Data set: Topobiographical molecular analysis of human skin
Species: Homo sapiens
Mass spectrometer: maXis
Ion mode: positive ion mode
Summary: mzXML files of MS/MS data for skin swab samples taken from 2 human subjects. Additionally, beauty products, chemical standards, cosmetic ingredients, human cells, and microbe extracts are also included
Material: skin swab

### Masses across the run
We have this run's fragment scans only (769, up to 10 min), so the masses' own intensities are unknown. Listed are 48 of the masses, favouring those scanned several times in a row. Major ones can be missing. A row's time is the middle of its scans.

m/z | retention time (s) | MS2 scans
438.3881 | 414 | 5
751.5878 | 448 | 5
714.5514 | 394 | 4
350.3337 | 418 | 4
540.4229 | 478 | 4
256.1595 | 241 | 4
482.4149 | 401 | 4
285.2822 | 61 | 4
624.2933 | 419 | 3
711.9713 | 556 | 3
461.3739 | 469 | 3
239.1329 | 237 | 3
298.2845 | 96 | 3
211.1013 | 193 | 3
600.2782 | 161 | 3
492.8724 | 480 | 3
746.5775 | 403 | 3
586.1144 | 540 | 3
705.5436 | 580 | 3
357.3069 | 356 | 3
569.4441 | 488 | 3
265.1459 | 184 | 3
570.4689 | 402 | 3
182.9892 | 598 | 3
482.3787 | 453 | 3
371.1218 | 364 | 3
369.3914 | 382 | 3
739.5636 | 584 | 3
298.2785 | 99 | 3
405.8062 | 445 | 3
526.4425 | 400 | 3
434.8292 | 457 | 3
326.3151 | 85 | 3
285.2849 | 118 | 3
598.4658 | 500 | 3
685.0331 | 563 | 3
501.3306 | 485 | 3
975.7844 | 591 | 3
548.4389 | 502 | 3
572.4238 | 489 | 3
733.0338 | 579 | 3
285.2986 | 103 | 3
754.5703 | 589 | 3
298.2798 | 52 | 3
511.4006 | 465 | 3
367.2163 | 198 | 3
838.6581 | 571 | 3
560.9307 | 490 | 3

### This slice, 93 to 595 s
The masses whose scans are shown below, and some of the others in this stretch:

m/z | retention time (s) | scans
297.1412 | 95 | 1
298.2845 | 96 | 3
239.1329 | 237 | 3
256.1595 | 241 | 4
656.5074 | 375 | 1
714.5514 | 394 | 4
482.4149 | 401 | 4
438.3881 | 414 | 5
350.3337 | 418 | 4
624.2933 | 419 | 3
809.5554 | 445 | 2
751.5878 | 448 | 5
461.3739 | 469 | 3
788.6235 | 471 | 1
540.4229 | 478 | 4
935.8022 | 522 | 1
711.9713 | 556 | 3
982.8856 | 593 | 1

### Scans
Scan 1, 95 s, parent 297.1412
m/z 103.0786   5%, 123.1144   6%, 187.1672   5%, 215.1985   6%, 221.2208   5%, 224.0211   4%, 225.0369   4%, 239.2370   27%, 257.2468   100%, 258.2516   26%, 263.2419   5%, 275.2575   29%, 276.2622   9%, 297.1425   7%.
Best ion formula, uncertain: C12H22N2NaO5+. This ion alone may not settle the call. Much of the strong signal is not assigned to this ion.

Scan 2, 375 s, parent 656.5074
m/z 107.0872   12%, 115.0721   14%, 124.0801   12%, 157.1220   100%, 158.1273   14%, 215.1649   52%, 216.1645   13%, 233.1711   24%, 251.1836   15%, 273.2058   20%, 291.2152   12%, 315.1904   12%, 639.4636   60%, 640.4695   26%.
Best ion formula, uncertain: C37H70NO8+. This spectrum alone may not be enough to confirm it.
Annotated peaks: 315.1904 = C20H27O3+; 291.2152 = C15H31O5+; 273.2058 = C15H29O4+; 251.1836 = C12H27O5+; 233.1711 = C12H25O4+; 215.1649 = C12H23O3+; 157.1220 = C9H17O2+

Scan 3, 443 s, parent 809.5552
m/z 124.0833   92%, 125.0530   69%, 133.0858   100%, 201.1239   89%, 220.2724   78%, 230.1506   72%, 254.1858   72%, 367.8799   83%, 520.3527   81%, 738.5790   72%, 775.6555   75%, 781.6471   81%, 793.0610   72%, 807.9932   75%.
Best ion formula, uncertain: C40H82NaO14+. This ion alone may not settle the call.

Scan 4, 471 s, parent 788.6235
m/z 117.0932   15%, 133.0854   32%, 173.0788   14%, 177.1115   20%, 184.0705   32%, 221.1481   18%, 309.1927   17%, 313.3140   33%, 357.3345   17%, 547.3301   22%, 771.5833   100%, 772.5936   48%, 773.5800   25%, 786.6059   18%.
Tentatively the lipid PC 36:1 (C44H86NO8P, [M+H]+). This scan alone may not settle the call.
Annotated peaks: 771.5833 = C44H84O8P+ (loss of NH3); 547.3301 = C28H52O8P+; 357.3345 = C22H45O3+; 184.0705 = C5H15NO4P+; 173.0788 = C8H13O4+

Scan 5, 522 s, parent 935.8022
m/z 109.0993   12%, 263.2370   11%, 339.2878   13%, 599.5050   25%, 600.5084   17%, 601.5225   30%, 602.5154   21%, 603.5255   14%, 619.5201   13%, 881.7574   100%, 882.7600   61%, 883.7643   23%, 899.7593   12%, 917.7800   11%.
Ion C61H107O6+, likely [M+H]+ of C61H106O6; structure open. Class: Glycerolipids.
Annotated peaks: 917.7800 = C61H105O5+ (loss of H2O); 881.7574 = C57H101O6+ (loss of C4H6); 619.5201 = C39H71O5+; 603.5255 = C39H71O4+; 601.5225 = C39H69O4+; 599.5050 = C39H67O4+; 339.2878 = C21H39O3+; 263.2370 = C18H31O+; 109.0993 = C8H13+

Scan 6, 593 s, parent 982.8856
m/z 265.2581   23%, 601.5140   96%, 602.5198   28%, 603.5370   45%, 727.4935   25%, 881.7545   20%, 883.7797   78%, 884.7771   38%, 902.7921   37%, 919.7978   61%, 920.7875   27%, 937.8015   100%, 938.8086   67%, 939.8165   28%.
Best ion formula, uncertain: C63H116NO6+. Class: Glycerolipids.
Annotated peaks: 938.8086 = C60H108NO6+ (loss of C3H8); 919.7978 = C61H107O5+; 902.7921 = C60H104NO4+; 884.7771 = C60H102NO3+; 881.7545 = C57H101O6+ (loss of C6H15N); 603.5370 = C39H71O4+; 601.5140 = C39H69O4+

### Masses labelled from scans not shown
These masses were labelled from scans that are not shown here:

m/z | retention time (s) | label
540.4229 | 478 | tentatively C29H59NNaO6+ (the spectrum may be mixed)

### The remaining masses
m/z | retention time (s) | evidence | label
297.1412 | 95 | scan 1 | tentatively C12H22N2NaO5+ (the spectrum may be mixed)
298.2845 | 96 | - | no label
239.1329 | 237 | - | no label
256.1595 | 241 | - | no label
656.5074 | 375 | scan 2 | tentatively C37H70NO8+
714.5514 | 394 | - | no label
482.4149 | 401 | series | likely a PEG-type polymer or detergent, in a series with steps of C2H4O
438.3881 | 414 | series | likely a PEG-type polymer or detergent, in a series with steps of C2H4O
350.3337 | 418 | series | likely a PEG-type polymer or detergent, in a series with steps of C2H4O
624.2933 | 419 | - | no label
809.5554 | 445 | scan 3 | tentatively C40H82NaO14+
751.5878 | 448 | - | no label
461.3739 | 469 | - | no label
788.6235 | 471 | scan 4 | tentatively PC 36:1, C44H86NO8P [M+H]+
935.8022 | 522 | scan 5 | probably C61H106O6 [M+H]+
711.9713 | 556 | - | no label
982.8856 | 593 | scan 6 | tentatively C63H116NO6+